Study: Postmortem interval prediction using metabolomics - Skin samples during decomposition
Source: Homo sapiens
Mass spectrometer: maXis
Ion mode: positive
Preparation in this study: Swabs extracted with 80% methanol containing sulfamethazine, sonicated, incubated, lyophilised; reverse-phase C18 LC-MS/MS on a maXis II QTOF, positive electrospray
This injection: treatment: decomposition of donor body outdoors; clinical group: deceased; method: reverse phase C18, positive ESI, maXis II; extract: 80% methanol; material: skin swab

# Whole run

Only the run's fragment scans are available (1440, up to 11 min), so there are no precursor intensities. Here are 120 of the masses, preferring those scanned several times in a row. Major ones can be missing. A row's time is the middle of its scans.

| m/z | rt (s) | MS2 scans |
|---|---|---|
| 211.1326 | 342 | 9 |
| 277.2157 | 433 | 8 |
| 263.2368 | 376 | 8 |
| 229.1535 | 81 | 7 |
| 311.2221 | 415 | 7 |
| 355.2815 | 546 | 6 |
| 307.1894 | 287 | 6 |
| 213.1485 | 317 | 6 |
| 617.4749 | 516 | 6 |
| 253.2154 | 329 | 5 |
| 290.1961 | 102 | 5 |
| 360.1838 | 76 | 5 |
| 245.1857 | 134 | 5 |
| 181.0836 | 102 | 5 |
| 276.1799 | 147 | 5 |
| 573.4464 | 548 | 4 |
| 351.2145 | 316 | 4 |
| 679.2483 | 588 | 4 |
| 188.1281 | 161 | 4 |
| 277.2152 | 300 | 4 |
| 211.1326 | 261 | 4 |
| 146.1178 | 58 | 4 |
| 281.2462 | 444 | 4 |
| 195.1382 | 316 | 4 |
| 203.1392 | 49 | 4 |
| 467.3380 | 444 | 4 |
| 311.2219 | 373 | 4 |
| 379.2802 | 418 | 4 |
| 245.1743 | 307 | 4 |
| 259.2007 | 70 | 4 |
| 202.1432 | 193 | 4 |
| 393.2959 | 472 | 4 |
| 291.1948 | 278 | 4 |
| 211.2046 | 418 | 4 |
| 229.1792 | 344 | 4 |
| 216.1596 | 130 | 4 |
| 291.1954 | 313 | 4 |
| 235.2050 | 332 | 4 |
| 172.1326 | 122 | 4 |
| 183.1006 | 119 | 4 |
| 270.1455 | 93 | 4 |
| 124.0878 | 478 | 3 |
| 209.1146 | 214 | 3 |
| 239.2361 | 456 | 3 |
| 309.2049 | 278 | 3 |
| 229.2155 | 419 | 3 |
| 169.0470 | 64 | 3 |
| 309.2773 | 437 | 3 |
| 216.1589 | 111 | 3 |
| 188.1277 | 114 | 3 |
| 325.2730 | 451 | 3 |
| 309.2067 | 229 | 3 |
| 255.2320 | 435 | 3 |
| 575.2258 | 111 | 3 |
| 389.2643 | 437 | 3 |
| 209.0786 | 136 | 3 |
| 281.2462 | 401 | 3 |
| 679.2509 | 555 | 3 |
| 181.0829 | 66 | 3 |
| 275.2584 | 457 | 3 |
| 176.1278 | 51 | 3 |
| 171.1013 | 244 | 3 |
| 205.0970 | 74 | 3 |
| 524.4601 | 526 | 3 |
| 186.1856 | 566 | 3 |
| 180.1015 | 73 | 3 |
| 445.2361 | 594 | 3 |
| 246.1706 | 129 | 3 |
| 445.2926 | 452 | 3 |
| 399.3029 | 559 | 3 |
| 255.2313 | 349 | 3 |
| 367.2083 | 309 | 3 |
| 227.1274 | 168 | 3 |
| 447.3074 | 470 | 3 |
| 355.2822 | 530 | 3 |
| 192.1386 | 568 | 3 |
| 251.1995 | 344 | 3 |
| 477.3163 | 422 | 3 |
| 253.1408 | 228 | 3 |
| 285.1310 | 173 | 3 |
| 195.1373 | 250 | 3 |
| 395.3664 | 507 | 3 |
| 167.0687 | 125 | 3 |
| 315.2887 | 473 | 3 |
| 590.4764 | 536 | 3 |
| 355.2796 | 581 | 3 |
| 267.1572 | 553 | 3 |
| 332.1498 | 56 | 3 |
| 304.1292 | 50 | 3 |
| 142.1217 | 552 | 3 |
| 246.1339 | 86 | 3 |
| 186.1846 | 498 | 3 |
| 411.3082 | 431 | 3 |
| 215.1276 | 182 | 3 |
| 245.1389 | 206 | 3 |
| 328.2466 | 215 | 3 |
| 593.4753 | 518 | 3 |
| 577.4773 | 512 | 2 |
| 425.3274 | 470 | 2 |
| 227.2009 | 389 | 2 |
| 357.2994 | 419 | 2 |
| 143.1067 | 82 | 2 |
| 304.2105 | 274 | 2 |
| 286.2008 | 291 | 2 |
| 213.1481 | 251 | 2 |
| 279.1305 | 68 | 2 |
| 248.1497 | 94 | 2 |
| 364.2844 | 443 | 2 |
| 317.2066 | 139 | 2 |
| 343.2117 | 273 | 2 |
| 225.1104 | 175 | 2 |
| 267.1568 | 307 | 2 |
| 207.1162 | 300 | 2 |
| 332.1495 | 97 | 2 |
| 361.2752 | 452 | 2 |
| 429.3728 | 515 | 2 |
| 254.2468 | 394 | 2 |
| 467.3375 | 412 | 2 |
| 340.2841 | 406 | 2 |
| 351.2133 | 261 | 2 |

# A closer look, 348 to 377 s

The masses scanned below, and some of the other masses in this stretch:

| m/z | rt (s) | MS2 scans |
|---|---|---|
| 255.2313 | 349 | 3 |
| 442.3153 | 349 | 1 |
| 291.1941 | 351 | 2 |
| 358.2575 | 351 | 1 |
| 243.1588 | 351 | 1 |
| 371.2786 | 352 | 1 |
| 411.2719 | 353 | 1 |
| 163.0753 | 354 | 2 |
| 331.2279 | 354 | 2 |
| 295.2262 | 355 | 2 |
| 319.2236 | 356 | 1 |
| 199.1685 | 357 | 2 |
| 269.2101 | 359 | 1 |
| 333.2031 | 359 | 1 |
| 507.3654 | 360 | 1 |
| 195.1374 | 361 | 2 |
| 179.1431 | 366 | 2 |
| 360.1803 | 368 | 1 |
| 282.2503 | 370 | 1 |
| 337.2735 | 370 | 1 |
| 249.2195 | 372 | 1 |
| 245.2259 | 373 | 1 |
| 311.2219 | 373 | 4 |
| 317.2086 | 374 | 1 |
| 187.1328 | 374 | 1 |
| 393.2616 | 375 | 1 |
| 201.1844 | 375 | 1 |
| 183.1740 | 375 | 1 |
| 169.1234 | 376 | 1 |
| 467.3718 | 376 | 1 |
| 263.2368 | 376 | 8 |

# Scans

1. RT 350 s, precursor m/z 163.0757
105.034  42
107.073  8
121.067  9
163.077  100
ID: The ion is C10H11O2+. A better scan would help confirm this.
Peaks:
105.034 = C7H5O+ (loss of C3H6O)
163.077 = C10H11O2+ precursor
Structure candidates, most likely first:
Allyl benzoate, C=CCOC(=O)c1ccccc1 as [M+H]+, p=16%
Benzoylacetone, CC(=O)CC(=O)c1ccccc1 as [M+H]+, p=14%
3-hydroxypropyl benzoate, O=C(OCCCO)c1ccccc1 as [M+H-H2O]+, p=4%
something else, p=66%

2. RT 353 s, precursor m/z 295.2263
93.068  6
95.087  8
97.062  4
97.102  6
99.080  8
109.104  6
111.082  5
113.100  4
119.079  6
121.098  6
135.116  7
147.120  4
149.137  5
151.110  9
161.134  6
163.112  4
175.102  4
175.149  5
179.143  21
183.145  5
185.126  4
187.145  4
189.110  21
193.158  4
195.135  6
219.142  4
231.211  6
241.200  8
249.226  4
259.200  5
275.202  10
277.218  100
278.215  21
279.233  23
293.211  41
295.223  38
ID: The ion is C18H31O3+. Likely class: Fatty Acyls.
Peaks:
95.087 = C7H11+
97.102 = C7H13+
99.080 = C6H11O+
135.116 = C10H15+
161.134 = C12H17+
163.112 = C11H15O+
175.149 = C13H19+
179.143 = C12H19O+
231.211 = C17H27+ (loss of CH2O2 + H2O)
277.218 = C18H29O2+ (loss of H2O)

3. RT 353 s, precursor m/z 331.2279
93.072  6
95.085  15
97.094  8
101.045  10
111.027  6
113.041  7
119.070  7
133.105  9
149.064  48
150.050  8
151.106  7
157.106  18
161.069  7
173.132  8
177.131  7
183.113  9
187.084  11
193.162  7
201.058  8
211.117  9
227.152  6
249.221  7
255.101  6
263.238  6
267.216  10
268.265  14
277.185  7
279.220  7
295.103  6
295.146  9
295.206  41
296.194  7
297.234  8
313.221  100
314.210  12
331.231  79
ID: The ion is C21H31O3+. A better scan would help confirm this.

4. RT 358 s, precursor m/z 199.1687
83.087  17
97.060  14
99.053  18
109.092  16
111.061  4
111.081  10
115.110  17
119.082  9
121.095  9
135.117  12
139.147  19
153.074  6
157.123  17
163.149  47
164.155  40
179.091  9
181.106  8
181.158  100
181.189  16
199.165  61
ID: Ranked ion formulas (unconfirmed): C12H23O2+, score 0.94. If right, neutral C12H22O2, [M+H]+. Assuming C12H23O2+: assigned ions: 181.158 C12H21O+, 163.149 C12H19+, 157.123 C9H17O2+, 139.147 C10H19+, 135.117 C10H15+, 111.081 C7H11O+, 83.087 C6H11+. Losses from the precursor: H2O to 181.158, 2 H2O to 163.149, C3H6 to 157.123, C2H4O2 to 139.147.

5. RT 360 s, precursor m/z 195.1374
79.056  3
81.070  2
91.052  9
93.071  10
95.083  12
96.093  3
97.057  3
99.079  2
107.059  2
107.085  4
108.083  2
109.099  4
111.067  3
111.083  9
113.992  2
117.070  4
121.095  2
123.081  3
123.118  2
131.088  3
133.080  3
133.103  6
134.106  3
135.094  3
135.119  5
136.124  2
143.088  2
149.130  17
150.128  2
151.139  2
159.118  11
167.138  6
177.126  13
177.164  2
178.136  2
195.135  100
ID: Losses from the precursor: H2O to 177.126, 2 H2O to 159.118. Small ions: 123.118 C9H15+, 93.071 C7H9+, 81.070 C6H9+.

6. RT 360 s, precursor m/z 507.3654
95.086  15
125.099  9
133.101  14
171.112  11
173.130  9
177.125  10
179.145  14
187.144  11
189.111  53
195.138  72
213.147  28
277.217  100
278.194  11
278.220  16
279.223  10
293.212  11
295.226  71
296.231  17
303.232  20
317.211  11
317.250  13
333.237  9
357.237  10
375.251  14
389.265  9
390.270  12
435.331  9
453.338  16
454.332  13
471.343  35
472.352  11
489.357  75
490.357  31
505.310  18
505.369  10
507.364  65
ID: Best ion formula, uncertain: C30H51O6+.
Peaks:
95.086 = C7H11+
133.101 = C10H13+
179.145 = C12H19O+
189.111 = C9H17O4+
195.138 = C12H19O2+
213.147 = C12H21O3+
277.217 = C18H29O2+
293.212 = C18H29O3+
295.226 = C18H31O3+
303.232 = C20H31O2+
317.211 = C20H29O3+
317.250 = C21H33O2+
375.251 = C23H35O4+
389.265 = C24H37O4+
453.338 = C30H45O3+ (loss of 3 H2O)
471.343 = C30H47O4+ (loss of 2 H2O)
489.357 = C30H49O5+ (loss of H2O)
507.364 = C30H51O6+ precursor
Structure candidates for C30H50O6 [M+H]+, most likely first:
CC1(C)CC2C3=CCC4C5(C)CCC(O)C(C)(C)C5CCC4(C)C3(C)C(O)C(O)C2(CO)C(O)C1O, p=19%
Fasciculol I, CC(C)(O)C(O)CCC(CO)C1CCC2(C)C3=C(CC(=O)C12C)C1(C)CC(O)C(O)C(C)(C)C1CC3, p=5%
something else, p=76%

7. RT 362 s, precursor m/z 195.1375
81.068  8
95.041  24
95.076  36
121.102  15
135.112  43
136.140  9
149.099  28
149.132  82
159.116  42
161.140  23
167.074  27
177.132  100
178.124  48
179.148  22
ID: Losses from the precursor: 2 H2O to 159.116, CH2O2 to 149.132. Small ions: 121.102 C9H13+.

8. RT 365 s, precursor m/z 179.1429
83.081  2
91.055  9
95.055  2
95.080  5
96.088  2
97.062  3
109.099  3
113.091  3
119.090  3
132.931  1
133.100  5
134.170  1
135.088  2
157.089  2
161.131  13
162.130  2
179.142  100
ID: Ion C12H19O+, likely [M+H]+ of C12H18O; structure open.

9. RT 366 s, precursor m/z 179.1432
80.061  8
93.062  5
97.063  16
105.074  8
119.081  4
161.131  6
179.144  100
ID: Best ion formula, uncertain: C12H19O+.
Peaks:
97.063 = C6H9O+ (loss of C6H10)
161.131 = C12H17+ (loss of H2O)
179.144 = C12H19O+ precursor
Structure candidates for C12H18O [M+H]+, most likely first:
4a,8-Dimethyl-4,4a,5,6,7,8-hexahydro-3H-, CC1CCCC2(C)CCC(=O)C=C12, p=16%
4,4,7a-trimethyl-3a,5,6,7-tetrahydroinden-1-one, CC1(C)CCCC2(C)C(=O)C=CC12, p=8%
CC12CCCCCC1=CC(=O)CC2, p=7%
9a-methyl-2,3,4,7,8,9-hexahydro-1H-benzo[7]annulen-6-one, CC12CCCCC1=CC(=O)CCC2, p=5%
something else, p=64%

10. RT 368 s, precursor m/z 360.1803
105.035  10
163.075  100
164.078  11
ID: [M+NH4]+ of C20H22O5; best candidate, uncertain: Di(propylene glycol) dibenzoate, CC(COCC(C)OC(=O)c1ccccc1)OC(=O)c1ccccc1. Likely class: Benzene and substituted derivatives.
Peaks:
105.035 = C7H5O+
163.075 = C10H11O2+
Structure candidates for C20H22O5 [M+NH4]+, most likely first:
Di(propylene glycol) dibenzoate, CC(COCC(C)OC(=O)c1ccccc1)OC(=O)c1ccccc1, p=63%
2-(2-benzoyloxypropoxy)propyl benzoate, CC(COC(=O)c1ccccc1)OCC(C)OC(=O)c1ccccc1, p=14%
2-(1-benzoyloxypropan-2-yloxy)propyl benzoate, CC(COC(=O)c1ccccc1)OC(C)COC(=O)c1ccccc1, p=6%
3-(3-benzoyloxypropoxy)propyl benzoate, O=C(OCCCOCCCOC(=O)c1ccccc1)c1ccccc1, p=4%
something else, p=13%

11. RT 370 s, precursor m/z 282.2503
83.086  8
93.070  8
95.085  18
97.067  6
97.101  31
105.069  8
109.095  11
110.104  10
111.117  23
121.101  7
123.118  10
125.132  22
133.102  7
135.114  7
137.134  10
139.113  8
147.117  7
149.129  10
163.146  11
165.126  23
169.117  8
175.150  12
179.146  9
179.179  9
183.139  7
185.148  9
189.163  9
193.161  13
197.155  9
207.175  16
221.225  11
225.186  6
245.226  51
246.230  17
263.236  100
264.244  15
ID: Ion C18H33O2+, likely [M+H]+ of C18H32O2; structure open. The selected precursor is its M+1 isotope peak.

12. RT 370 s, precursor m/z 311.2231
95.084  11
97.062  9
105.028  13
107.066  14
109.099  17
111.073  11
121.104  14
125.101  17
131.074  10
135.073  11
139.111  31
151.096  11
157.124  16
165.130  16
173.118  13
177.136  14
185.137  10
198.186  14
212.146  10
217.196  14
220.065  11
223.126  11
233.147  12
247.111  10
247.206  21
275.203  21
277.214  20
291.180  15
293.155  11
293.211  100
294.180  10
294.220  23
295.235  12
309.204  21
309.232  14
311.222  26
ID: Best ion formula, uncertain: C18H31O4+.

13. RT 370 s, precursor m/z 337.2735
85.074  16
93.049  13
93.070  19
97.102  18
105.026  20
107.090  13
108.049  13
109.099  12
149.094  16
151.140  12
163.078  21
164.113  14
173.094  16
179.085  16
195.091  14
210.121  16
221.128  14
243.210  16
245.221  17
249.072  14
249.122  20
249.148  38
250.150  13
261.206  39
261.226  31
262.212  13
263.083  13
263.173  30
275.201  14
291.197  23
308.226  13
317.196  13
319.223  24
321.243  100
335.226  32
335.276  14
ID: Best ion formula, uncertain: C21H37O3+.

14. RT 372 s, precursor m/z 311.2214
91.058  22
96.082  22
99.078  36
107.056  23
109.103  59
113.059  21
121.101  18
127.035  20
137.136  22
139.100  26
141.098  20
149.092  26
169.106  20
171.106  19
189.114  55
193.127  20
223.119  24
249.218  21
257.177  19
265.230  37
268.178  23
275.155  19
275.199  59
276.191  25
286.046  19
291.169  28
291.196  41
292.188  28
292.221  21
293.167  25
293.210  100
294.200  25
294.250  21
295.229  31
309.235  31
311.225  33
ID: Best ion formula, uncertain: C18H31O4+. Much of the strong signal is not assigned to this ion.

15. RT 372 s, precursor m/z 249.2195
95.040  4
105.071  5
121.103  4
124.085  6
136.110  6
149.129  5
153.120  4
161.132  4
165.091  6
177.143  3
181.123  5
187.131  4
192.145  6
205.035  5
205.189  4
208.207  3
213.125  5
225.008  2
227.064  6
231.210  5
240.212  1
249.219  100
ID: Losses from the precursor: H2O to 231.210.

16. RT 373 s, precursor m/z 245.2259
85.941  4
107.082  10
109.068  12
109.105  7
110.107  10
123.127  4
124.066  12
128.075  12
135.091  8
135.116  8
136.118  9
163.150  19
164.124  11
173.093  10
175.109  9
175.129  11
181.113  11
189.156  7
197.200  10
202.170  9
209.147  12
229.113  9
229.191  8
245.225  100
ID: Best ion formula, uncertain: C18H29+. A better scan would help confirm this.

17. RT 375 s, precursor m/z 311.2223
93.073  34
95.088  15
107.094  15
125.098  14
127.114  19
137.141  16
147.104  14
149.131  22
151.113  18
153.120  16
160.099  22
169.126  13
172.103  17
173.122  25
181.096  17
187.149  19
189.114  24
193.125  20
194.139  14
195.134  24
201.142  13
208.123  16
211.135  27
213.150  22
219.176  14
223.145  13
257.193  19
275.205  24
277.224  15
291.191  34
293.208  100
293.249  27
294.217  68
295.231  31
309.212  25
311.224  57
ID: Best ion formula, uncertain: C18H31O4+. A better scan would help confirm this. Much of the strong signal is not assigned to this ion.

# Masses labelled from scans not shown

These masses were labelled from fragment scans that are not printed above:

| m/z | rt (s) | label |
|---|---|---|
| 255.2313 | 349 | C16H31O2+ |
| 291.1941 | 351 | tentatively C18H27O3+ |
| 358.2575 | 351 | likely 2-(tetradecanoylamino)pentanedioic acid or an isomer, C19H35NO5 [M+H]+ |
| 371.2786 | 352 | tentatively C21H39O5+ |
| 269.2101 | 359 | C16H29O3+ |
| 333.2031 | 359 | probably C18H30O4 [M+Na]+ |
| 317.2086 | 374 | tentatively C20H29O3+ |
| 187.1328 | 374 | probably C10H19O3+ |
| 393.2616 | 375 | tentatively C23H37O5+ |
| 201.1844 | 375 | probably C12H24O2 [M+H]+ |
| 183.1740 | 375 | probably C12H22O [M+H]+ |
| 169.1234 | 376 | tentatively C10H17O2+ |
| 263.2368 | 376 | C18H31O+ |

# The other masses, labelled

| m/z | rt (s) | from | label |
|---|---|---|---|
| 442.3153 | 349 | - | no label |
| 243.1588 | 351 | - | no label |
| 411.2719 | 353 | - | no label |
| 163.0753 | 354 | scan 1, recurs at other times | probably C10H11O2+ (perhaps background, or a peak's tail) |
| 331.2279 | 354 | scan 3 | probably C21H31O3+ |
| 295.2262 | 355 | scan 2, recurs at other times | C18H31O3+ (perhaps background, or a peak's tail) |
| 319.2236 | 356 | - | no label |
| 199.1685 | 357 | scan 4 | no label |
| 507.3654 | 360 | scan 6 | tentatively C30H51O6+ |
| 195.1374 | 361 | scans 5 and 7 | no label |
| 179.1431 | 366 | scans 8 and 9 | probably C12H18O [M+H]+ |
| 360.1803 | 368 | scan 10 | tentatively Di(propylene glycol) dibenzoate, C20H22O5 [M+NH4]+, usually a lab contaminant |
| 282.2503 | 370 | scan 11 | perhaps an isotope peak of C18H33O2+ |
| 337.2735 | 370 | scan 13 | tentatively C21H37O3+ |
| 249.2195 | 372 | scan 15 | no label |
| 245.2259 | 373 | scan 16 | tentatively C18H29+ |
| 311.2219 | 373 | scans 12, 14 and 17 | tentatively C18H31O4+ |
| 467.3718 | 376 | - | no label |